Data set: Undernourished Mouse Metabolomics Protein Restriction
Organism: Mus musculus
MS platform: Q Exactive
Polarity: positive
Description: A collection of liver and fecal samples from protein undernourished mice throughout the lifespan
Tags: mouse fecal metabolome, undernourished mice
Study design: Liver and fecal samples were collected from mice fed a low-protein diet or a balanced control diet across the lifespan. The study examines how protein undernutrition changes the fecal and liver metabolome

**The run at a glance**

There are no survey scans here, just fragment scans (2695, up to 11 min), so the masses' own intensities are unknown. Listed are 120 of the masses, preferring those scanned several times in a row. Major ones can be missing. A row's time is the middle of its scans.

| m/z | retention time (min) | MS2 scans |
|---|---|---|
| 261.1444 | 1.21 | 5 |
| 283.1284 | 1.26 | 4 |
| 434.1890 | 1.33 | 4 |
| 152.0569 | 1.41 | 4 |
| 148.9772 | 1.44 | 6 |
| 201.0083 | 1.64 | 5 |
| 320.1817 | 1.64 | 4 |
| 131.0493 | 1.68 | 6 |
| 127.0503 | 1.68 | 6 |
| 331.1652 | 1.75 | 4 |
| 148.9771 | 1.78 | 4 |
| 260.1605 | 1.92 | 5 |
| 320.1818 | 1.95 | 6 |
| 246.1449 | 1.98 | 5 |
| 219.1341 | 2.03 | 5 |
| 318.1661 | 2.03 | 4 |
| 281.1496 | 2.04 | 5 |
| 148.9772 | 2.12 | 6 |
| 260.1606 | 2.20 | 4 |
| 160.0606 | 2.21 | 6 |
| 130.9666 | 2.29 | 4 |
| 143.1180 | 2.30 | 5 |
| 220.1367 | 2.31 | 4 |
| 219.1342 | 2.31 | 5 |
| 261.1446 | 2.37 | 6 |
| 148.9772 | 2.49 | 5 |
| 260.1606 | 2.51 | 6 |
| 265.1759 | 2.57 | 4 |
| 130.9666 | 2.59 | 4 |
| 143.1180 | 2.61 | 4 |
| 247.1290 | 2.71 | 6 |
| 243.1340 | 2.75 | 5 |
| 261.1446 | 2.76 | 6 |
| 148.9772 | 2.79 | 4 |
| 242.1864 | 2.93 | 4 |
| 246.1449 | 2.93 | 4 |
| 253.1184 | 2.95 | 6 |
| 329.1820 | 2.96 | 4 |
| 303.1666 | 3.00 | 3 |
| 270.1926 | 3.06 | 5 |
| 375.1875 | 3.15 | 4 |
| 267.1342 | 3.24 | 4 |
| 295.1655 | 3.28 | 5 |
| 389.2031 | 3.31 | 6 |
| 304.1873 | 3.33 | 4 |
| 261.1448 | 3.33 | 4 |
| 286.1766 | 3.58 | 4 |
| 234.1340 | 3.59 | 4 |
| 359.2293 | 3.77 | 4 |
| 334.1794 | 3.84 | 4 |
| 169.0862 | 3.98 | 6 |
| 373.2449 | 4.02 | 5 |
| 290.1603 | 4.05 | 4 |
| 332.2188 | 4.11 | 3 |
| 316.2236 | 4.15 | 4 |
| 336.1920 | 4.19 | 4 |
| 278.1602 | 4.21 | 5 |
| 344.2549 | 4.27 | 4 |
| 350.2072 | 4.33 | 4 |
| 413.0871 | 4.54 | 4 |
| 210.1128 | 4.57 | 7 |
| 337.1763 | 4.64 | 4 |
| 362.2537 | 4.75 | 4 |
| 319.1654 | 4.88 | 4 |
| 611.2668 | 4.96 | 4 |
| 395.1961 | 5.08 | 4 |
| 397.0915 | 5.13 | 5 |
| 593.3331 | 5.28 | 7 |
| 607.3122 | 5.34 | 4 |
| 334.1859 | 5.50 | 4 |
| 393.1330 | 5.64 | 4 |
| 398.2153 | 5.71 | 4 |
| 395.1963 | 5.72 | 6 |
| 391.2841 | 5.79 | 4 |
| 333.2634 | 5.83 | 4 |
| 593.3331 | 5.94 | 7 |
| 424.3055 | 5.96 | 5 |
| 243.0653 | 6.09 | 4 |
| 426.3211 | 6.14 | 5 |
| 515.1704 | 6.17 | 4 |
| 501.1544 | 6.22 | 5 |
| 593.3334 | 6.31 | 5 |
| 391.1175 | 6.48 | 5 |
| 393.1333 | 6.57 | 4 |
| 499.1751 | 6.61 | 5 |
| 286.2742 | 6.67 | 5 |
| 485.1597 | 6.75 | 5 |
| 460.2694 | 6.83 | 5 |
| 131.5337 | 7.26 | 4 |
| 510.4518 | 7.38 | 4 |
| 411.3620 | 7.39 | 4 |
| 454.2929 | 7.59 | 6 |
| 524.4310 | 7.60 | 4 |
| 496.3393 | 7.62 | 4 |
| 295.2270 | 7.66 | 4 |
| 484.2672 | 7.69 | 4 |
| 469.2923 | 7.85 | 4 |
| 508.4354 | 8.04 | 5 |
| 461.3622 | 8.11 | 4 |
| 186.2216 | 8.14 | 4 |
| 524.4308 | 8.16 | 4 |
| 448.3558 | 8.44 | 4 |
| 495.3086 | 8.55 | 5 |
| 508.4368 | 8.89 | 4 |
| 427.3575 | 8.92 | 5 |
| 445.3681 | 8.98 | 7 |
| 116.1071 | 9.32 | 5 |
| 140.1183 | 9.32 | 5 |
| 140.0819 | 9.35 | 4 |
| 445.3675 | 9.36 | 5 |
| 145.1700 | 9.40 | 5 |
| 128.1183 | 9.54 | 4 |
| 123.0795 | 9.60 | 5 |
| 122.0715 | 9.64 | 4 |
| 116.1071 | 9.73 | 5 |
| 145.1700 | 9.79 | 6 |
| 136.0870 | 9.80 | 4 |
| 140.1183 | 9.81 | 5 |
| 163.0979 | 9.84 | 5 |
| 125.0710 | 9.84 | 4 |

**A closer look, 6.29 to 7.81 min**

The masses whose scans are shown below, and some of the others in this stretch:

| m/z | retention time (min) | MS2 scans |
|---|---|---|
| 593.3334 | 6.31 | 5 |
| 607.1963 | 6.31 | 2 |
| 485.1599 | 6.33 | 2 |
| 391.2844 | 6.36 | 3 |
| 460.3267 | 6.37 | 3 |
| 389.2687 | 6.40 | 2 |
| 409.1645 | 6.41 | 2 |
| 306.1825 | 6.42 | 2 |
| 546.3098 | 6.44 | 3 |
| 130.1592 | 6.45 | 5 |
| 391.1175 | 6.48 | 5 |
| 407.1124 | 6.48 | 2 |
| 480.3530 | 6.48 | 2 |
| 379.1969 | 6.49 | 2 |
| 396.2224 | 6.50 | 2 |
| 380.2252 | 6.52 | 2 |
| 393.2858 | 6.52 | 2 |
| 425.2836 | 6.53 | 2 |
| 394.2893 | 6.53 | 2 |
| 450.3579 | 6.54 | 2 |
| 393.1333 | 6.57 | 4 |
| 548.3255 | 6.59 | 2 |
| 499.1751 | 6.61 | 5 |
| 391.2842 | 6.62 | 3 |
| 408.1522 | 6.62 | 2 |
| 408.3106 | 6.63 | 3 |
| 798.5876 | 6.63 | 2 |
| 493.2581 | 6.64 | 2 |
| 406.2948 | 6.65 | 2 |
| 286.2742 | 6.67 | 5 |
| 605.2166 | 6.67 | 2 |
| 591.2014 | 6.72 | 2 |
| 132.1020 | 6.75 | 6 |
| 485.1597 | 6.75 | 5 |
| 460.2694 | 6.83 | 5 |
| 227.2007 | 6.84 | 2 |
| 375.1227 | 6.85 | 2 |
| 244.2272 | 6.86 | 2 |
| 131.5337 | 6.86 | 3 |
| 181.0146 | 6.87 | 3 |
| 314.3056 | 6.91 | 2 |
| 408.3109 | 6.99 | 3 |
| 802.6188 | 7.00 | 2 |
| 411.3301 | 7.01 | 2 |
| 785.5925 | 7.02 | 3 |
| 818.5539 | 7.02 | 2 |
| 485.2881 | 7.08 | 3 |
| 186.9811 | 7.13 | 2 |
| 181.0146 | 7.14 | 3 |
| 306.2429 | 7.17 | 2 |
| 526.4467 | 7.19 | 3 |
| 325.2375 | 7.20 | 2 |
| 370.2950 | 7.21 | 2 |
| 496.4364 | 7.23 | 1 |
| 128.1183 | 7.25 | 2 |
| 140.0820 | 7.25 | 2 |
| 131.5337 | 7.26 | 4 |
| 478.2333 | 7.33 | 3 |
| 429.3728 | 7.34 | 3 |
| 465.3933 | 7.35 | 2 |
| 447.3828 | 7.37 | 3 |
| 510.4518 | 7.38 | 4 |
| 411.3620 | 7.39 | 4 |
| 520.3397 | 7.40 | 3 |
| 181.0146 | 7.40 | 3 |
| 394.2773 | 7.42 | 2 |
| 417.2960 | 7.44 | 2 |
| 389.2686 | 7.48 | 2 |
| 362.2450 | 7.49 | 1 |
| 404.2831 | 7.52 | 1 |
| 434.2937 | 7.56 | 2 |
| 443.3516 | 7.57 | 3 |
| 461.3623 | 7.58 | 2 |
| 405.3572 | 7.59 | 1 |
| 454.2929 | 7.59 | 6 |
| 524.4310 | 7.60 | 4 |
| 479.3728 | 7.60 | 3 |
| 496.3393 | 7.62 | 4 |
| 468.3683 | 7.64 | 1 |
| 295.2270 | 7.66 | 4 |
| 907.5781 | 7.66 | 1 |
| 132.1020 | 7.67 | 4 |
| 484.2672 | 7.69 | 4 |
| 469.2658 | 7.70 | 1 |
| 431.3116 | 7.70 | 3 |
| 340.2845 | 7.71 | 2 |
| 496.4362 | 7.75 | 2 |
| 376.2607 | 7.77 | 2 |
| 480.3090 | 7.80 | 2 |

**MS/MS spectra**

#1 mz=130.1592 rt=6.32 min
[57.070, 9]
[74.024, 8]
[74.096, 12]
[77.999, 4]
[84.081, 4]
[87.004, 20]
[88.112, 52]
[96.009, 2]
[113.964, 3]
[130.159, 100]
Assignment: The ion is C8H20N+. Class: Organonitrogen compounds.

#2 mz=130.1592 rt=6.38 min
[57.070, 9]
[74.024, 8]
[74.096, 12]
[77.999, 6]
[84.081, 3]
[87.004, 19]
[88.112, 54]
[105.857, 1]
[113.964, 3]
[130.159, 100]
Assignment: The ion is C8H20N+. Class: Organonitrogen compounds.

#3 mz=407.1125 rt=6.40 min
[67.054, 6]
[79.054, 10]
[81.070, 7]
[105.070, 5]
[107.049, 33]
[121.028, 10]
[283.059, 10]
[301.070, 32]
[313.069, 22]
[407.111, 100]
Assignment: C23H19O7+; most likely C23H18O7 as [M+H]+. No structure assigned.
Ranked candidates for C23H18O7 [M+H]+:
  COc1cc(O)c2c(=O)c(O)c(-c3ccc(O)cc3)oc2c1Cc1ccccc1O (in silico), p=11%
  not listed, p=89%

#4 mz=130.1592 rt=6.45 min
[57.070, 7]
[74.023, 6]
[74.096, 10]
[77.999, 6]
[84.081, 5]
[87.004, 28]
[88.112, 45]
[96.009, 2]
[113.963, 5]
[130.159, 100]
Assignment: The ion is C8H20N+. Class: Organonitrogen compounds.

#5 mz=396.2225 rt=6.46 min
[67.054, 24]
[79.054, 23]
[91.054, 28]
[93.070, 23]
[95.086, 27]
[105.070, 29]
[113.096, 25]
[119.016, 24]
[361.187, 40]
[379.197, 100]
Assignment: C17H34NO9+ fits the precursor's mass; [M+NH4]+ of C17H30O9. Structure not assigned.

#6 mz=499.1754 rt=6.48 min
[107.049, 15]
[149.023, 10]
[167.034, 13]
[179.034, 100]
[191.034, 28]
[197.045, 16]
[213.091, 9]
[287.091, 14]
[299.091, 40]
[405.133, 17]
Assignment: C30H27O7+; most likely C30H26O7 as [M+H]+. No structure assigned. Class: Diarylheptanoids.
Ranked candidates for C30H26O7 [M+H]+:
  COc1c(Cc2ccccc2O)c(O)c2c(c1Cc1ccccc1O)OC(c1ccc(O)cc1)CC2=O (in silico), p=4%
  COc1c(Cc2ccccc2O)c(O)c(Cc2ccccc2O)c(O)c1C(=O)C=Cc1cccc(O)c1 (in silico), p=3%
  COc1c(Cc2ccccc2O)c(O)c(Cc2ccccc2O)c2c1C(=O)CC(c1ccc(O)cc1)O2 (in silico), p=3%
  not listed, p=90%

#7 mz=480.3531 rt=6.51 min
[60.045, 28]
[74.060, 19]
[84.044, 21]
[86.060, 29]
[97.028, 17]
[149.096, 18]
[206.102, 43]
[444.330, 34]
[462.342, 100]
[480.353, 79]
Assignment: The ion is C24H50NO8+.

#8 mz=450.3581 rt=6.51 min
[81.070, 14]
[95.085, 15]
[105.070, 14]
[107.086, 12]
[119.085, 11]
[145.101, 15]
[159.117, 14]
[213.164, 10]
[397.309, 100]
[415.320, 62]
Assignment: The ion is C27H48NO4+. Class: Steroids and steroid derivatives.

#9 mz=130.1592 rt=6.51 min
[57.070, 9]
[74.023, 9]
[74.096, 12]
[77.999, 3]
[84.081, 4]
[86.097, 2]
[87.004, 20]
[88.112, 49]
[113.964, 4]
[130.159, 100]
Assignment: The ion is C8H20N+. Class: Organonitrogen compounds.

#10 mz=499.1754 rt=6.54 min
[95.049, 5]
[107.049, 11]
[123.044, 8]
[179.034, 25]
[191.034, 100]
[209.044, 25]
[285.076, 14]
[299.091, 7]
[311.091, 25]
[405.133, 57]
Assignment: C30H27O7+; most likely C30H26O7 as [M+H]+. No structure assigned. Class: Diarylheptanoids.
Ranked candidates for C30H26O7 [M+H]+:
  COc1c(Cc2ccccc2O)c(O)c(Cc2ccccc2O)c2c1C(=O)CC(c1ccc(O)cc1)O2 (in silico), p=7%
  COc1c(Cc2ccccc2O)c(O)c2c(c1Cc1ccccc1O)OC(c1ccc(O)cc1)CC2=O (in silico), p=6%
  not listed, p=87%

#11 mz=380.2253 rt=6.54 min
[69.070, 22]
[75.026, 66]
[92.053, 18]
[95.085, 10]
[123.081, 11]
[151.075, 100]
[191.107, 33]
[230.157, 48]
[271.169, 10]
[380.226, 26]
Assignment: The ion is C21H34NO3S+. Class: Benzopyrans.

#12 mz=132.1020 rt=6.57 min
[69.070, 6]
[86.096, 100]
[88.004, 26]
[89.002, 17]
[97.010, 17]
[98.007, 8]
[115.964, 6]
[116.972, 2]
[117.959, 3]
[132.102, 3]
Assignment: C6H14NO2+; most likely C6H13NO2 as [M+H]+. No structure assigned. Class: Carboxylic acids and derivatives.
Ranked candidates for C6H13NO2 [M+H]+:
  Leucine, CC(C)CC(N)C(=O)O, p=13%
  Isoleucine, CCC(C)C(N)C(=O)O, p=6%
  Norleucine, CCCCC(N)C(=O)O, p=4%
  not listed, p=77%

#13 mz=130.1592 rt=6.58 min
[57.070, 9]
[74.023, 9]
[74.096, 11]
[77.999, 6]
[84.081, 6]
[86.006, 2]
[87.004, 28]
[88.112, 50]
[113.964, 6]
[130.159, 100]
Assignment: The ion is C8H20N+. Class: Organonitrogen compounds.

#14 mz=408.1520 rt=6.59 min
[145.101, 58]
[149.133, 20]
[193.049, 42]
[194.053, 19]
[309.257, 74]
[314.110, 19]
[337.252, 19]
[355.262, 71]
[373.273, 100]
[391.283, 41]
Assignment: Tentative composition C24H23O6+. What was isolated is the M+1 isotope of that ion.

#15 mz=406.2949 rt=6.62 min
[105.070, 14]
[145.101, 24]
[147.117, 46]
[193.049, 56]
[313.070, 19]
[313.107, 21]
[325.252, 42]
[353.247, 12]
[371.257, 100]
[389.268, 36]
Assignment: C24H40NO4+; most likely C24H36O4 as [M+NH4]+. No structure assigned. Class: Steroids and steroid derivatives.
Ranked candidates for C24H36O4 [M+NH4]+:
  3,12-Diketocholanic acid, CC(CCC(=O)O)C1CCC2C3CCC4CC(=O)CCC4(C)C3CC(=O)C12C, p=48%
  3,7-Diketocholanic acid, CC(CCC(=O)O)C1CCC2C3C(=O)CC4CC(=O)CCC4(C)C3CCC12C, p=9%
  CC(CCC(=O)O)C1CCC2C3CCC4CCCC(=O)C4(C)C3CC(=O)C12C, p=3%
  3,6-Diketocholanic acid, CC(CCC(=O)O)C1CCC2C3CC(=O)C4CC(=O)CCC4(C)C3CCC12C, p=3%
  not listed, p=37%

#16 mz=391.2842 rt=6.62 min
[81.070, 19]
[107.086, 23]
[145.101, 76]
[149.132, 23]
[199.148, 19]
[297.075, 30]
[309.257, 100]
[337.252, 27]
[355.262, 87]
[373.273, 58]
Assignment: 12-Ketolithocholic acid, C24H38O4, [M+H]+, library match (level 2). SMILES CC(CCC(=O)O)C1CCC2C3CCC4CC(O)CCC4(C)C3CC(=O)C12C

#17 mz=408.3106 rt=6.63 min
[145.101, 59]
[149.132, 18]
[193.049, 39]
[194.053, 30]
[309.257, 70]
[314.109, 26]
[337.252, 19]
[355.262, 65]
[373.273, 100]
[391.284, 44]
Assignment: Comes out with scan 16, and together they fit one molecule, C24H38O4, as [M+H]+ there and [M+NH4]+ here. Putatively 12-Ketolithocholic acid (C24H38O4, [M+NH4]+): CC(CCC(=O)O)C1CCC2C3CCC4CC(O)CCC4(C)C3CC(=O)C12C

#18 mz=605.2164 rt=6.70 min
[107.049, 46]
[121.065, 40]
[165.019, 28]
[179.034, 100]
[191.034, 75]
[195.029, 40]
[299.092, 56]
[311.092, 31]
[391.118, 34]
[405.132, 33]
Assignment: Low-mass fragments fit 121.065 C8H9O+, 107.049 C7H7O+. Tentative formulas, best first: C37H33O8+ 0.48.

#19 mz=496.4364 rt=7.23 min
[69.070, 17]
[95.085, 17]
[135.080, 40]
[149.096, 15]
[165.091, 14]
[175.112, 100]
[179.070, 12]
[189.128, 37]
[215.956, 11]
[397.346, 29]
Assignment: Low-mass fragments fit 149.096 C10H13O+, 135.080 C9H11O+, 95.085 C7H11+, 69.070 C5H9+. Tentative formulas, best first: C30H58NO4+ 0.75.

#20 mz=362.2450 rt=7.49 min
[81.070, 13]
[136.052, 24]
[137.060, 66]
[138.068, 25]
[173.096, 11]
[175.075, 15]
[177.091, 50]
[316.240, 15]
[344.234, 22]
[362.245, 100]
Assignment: Losses from the precursor: H2O to 344.234, CH2O2 to 316.240. Low-mass fragments fit 81.070 C6H9+. Tentative formulas, best first: C20H32N3O3+ 0.72. The first would be C20H31N3O3 as [M+H]+.

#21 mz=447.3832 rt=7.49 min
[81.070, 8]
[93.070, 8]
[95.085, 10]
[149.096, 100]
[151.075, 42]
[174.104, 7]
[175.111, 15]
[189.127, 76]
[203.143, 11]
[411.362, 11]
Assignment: The ion is C29H51O3+. Class: Prenol lipids.

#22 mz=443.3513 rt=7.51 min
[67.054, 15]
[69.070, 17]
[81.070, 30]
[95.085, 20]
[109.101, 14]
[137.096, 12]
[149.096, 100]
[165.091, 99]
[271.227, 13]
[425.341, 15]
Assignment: The ion is C29H47O3+. Class: Prenol lipids.

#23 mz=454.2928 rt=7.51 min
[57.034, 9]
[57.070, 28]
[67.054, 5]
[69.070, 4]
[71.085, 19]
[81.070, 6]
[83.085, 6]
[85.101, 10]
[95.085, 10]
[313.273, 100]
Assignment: lysophosphatidylethanolamine; LPE 16:0; C21H44NO7P; [M+H]+.

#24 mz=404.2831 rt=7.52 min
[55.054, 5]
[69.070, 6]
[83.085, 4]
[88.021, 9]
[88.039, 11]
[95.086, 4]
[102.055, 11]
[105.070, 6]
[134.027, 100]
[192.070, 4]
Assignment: Level 4: C21H42NO4S+.

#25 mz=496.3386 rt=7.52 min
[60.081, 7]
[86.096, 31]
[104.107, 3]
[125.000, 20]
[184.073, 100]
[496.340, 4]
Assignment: Fragments are those of a lysophosphatidylcholine. Mass fits LPC 16:0, C24H50NO7P, as [M+H]+.

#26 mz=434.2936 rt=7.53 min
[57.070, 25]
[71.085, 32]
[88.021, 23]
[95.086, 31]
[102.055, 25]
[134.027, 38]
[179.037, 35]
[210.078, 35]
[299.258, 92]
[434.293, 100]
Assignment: C22H44NO5S+; most likely C22H43NO5S as [M+H]+. No structure assigned. Class: Carboxylic acids and derivatives.

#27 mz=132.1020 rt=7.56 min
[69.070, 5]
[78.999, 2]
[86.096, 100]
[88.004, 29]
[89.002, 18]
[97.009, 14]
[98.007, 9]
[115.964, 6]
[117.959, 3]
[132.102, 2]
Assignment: C6H14NO2+; most likely C6H13NO2 as [M+H]+. No structure assigned.
Ranked candidates for C6H13NO2 [M+H]+:
  Leucine, CC(C)CC(N)C(=O)O, p=13%
  Isoleucine, CCC(C)C(N)C(=O)O, p=6%
  Norleucine, CCCCC(N)C(=O)O, p=4%
  not listed, p=77%

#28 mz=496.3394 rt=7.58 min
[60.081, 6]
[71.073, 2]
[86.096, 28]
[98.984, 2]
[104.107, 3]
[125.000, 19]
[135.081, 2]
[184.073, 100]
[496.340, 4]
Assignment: Level 3: LPC 16:0 | C24H50NO7P | [M+H]+.

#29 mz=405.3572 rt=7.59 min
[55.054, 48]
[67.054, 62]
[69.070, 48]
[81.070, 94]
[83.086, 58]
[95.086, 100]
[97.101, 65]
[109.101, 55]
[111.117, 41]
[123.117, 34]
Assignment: Low-mass fragments fit 97.101 C7H13+, 95.086 C7H11+, 83.086 C6H11+, 81.070 C6H9+, 67.054 C5H7+. Tentative formulas, best first: C23H49O5+ 0.79. The first would be C23H48O5 as [M+H]+.

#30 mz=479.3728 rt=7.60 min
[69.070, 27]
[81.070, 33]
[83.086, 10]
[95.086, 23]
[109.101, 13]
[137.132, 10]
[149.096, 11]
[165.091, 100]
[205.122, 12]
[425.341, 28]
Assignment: Losses from the precursor: 3 H2O to 425.341. Tentatively Cc1c(C)c2c(c(C)c1O)CCC(C)(CCCC(C)CCCC(C)(O)CCC(O)C(C)(C)O)O2 or a related isomer (C29H50O5, [M+H]+). Class: Prenol lipids.
Ranked candidates for C29H50O5 [M+H]+:
  Cc1c(C)c2c(c(C)c1O)CCC(C)(CCCC(C)CCCC(C)(O)CCC(O)C(C)(C)O)O2, p=12%
  CCC(O)C(O)CCC(C)(O)CCCC(C)CCCC1(C)CCc2c(C)c(O)c(C)c(C)c2O1, p=6%
  Cc1c(C)c2c(c(C)c1O)CCC(C)(CCCC(CO)CCCC(CO)CCCC(C)CO)O2, p=4%
  not listed, p=78%

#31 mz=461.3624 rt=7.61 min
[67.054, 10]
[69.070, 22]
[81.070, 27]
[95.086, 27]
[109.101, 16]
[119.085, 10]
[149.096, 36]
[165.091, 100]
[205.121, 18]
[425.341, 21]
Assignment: Elutes with scan 30, and the two masses fit one molecule, C29H50O5, as [M+H]+ there and [M+H-H2O]+ here. So this ion is probably C29H49O4+.

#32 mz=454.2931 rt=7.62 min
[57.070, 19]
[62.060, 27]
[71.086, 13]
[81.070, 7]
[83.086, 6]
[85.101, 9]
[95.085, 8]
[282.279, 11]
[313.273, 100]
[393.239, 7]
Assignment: Lipid: LPE 16:0 (C21H44NO7P, [M+H]+).

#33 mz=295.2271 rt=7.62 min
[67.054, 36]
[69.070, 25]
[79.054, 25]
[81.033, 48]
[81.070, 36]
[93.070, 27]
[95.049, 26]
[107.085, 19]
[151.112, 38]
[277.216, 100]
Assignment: The ion is C18H31O3+. Class: Fatty Acyls.

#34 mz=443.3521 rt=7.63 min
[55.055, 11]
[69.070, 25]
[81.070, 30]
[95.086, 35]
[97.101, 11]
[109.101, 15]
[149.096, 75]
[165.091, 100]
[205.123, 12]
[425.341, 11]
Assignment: Elutes with scan 30, and the two masses fit one molecule, C29H50O5, as [M+H]+ there and [M+H-2H2O]+ here. So this ion is probably C29H47O3+.

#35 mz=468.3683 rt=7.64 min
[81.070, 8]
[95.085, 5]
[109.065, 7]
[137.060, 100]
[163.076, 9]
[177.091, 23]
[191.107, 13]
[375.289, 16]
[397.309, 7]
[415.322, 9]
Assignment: The ion is C27H50NO5+.

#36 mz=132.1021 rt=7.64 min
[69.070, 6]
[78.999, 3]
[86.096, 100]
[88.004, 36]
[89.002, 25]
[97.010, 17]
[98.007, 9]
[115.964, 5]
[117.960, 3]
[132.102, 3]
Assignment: C6H14NO2+; most likely C6H13NO2 as [M+H]+. No structure assigned. Class: Carboxylic acids and derivatives.
Ranked candidates for C6H13NO2 [M+H]+:
  Leucine, CC(C)CC(N)C(=O)O, p=13%
  Isoleucine, CCC(C)C(N)C(=O)O, p=6%
  Norleucine, CCCCC(N)C(=O)O, p=4%
  not listed, p=77%

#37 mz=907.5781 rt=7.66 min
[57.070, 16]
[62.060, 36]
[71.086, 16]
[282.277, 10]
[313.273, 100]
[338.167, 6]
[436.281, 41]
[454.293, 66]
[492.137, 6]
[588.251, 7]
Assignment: Appears at about the same time as scan 23, and the two masses fit one molecule, C21H44NO7P, as [M+H]+ there and [2M+H]+ here. The ion is then C42H89N2O14P2+.

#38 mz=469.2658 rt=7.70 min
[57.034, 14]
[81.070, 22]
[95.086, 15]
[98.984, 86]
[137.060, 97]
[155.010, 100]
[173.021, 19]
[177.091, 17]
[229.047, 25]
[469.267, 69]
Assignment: Low-mass fragments fit 95.086 C7H11+, 81.070 C6H9+, 57.034 C3H5O+.

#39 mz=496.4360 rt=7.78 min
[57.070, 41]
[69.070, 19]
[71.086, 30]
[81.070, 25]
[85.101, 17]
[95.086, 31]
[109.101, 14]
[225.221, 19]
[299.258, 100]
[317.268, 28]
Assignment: Precursor ion composition C30H58NO4+; no structure assigned.

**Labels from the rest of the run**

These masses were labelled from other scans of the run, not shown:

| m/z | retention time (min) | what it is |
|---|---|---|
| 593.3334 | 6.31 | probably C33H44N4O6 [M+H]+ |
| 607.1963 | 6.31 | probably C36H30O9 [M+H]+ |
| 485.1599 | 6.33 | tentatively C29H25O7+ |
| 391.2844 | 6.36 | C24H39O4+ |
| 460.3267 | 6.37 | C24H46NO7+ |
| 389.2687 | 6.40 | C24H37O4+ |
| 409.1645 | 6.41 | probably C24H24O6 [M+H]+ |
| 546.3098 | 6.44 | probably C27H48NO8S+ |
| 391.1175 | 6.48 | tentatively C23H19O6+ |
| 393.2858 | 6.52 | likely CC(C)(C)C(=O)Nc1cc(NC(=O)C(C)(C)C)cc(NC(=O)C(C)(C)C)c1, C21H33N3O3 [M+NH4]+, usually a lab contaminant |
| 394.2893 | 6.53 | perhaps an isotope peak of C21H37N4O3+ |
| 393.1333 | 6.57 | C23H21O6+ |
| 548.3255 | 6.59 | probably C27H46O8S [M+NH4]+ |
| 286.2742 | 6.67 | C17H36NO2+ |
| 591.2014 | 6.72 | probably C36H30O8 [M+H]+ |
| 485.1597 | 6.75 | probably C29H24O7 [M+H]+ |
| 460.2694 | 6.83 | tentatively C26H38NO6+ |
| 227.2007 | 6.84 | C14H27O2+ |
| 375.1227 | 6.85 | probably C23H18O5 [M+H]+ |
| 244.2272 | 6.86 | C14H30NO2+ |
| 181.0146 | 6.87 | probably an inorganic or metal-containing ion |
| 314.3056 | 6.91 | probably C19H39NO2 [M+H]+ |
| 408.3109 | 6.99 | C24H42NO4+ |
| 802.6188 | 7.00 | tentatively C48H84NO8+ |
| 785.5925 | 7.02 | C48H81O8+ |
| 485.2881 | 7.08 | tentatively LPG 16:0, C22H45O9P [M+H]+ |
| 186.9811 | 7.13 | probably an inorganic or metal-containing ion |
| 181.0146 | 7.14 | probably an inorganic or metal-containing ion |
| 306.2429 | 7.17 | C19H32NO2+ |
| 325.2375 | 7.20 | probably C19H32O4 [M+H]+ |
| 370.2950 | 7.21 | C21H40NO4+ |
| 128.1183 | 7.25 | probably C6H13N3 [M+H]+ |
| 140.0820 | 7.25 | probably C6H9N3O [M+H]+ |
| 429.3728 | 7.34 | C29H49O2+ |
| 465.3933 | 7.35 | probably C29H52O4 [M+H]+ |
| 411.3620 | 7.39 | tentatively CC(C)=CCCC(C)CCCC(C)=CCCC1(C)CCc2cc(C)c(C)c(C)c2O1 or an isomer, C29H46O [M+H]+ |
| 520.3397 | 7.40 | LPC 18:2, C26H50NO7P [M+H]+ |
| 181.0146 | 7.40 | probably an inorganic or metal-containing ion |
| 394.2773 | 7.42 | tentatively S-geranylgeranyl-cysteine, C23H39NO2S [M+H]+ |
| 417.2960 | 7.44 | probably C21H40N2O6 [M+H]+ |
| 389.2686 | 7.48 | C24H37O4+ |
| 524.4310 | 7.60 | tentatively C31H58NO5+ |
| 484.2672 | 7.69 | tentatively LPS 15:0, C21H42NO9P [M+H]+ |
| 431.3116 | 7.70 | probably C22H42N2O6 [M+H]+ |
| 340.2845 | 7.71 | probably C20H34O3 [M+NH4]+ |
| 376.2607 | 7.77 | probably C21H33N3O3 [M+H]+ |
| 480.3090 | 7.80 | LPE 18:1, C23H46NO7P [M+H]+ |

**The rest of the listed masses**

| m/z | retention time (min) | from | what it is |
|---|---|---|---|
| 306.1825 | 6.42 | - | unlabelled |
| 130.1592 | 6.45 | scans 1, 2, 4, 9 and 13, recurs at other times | C8H20N+ (perhaps background, or a peak's tail) |
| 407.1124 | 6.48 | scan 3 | probably C23H18O7 [M+H]+ |
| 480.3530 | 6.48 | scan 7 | C24H50NO8+ |
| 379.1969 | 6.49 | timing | probably [M+H]+ of the molecule that gives 396.2224 (C17H30O9) |
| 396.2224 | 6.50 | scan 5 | probably C17H30O9 [M+NH4]+ |
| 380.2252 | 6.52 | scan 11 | C21H34NO3S+ |
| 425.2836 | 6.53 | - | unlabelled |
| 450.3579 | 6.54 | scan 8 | C27H48NO4+ |
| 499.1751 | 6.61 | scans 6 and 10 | probably C30H26O7 [M+H]+ |
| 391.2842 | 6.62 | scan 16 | putatively 12-Ketolithocholic acid, C24H38O4 [M+H]+ |
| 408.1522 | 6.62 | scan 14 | perhaps an isotope peak of C24H23O6+ |
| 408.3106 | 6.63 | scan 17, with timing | probably [M+NH4]+ of the molecule that gives 391.2842 (putatively 12-Ketolithocholic acid) |
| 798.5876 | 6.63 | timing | probably [2M+NH4]+ of the molecule that gives 391.2842 (putatively 12-Ketolithocholic acid) |
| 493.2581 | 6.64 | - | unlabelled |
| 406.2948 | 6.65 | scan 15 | probably C24H36O4 [M+NH4]+ |
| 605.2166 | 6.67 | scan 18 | unlabelled |
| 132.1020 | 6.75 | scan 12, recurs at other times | probably C6H13NO2 [M+H]+ (perhaps background, or a peak's tail) |
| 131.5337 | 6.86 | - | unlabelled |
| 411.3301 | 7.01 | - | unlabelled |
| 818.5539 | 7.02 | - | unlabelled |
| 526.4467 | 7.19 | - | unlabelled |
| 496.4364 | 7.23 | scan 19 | unlabelled |
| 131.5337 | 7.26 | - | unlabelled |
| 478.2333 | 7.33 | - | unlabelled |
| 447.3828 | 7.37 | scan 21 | C29H51O3+ |
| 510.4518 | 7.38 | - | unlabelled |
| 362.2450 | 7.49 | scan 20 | unlabelled |
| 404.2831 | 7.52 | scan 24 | C21H42NO4S+ |
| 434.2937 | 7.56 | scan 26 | probably C22H43NO5S [M+H]+ |
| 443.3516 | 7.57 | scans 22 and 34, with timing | probably [M+H-2H2O]+ of the molecule that gives 479.3728 (C29H50O5) |
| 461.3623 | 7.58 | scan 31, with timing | probably [M+H-H2O]+ of the molecule that gives 479.3728 (C29H50O5) |
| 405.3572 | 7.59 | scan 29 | unlabelled |
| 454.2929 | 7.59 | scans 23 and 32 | LPE 16:0, C21H44NO7P [M+H]+ |
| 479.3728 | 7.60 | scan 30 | tentatively Cc1c(C)c2c(c(C)c1O)CCC(C)(CCCC(C)CCCC(C)(O)CCC(O)C(C)(C)O)O2 or an isomer, C29H50O5 [M+H]+ |
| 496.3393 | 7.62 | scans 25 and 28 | LPC 16:0, C24H50NO7P [M+H]+ |
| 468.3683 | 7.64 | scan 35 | C27H50NO5+ |
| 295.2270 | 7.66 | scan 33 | C18H31O3+ |
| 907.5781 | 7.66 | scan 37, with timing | probably [2M+H]+ of the molecule that gives 454.2929 (LPE 16:0) |
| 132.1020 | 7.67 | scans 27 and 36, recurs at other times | probably C6H13NO2 [M+H]+ (perhaps background, or a peak's tail) |
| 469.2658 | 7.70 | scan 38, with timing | probably [M+K]+ of the molecule that gives 431.3116 (C22H42N2O6) |
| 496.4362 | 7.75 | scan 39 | C30H58NO4+ |

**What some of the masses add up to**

- At 6.50 min, 2 masses probably come from one molecule, C17H30O9: 396.2224 [M+NH4]+ and 379.1969 [M+H]+.
- At 6.62 min, 3 masses probably come from one molecule, putatively 12-Ketolithocholic acid (C24H38O4): 391.2842 [M+H]+, 408.3106 [M+NH4]+ and 798.5876 [2M+NH4]+.
- At 7.59 min, 2 masses probably come from one molecule, LPE 16:0 (C21H44NO7P): 454.2929 [M+H]+ and 907.5781 [2M+H]+.
- At 7.60 min, 3 masses probably come from one molecule, tentatively Cc1c(C)c2c(c(C)c1O)CCC(C)(CCCC(C)CCCC(C)(O)CCC(O)C(C)(C)O)O2 or an isomer (C29H50O5): 479.3728 [M+H]+, 461.3623 [M+H-H2O]+ and 443.3516 [M+H-2H2O]+.
- At 7.70 min, 2 masses probably come from one molecule, C22H42N2O6: 431.3116 [M+H]+ and 469.2658 [M+K]+.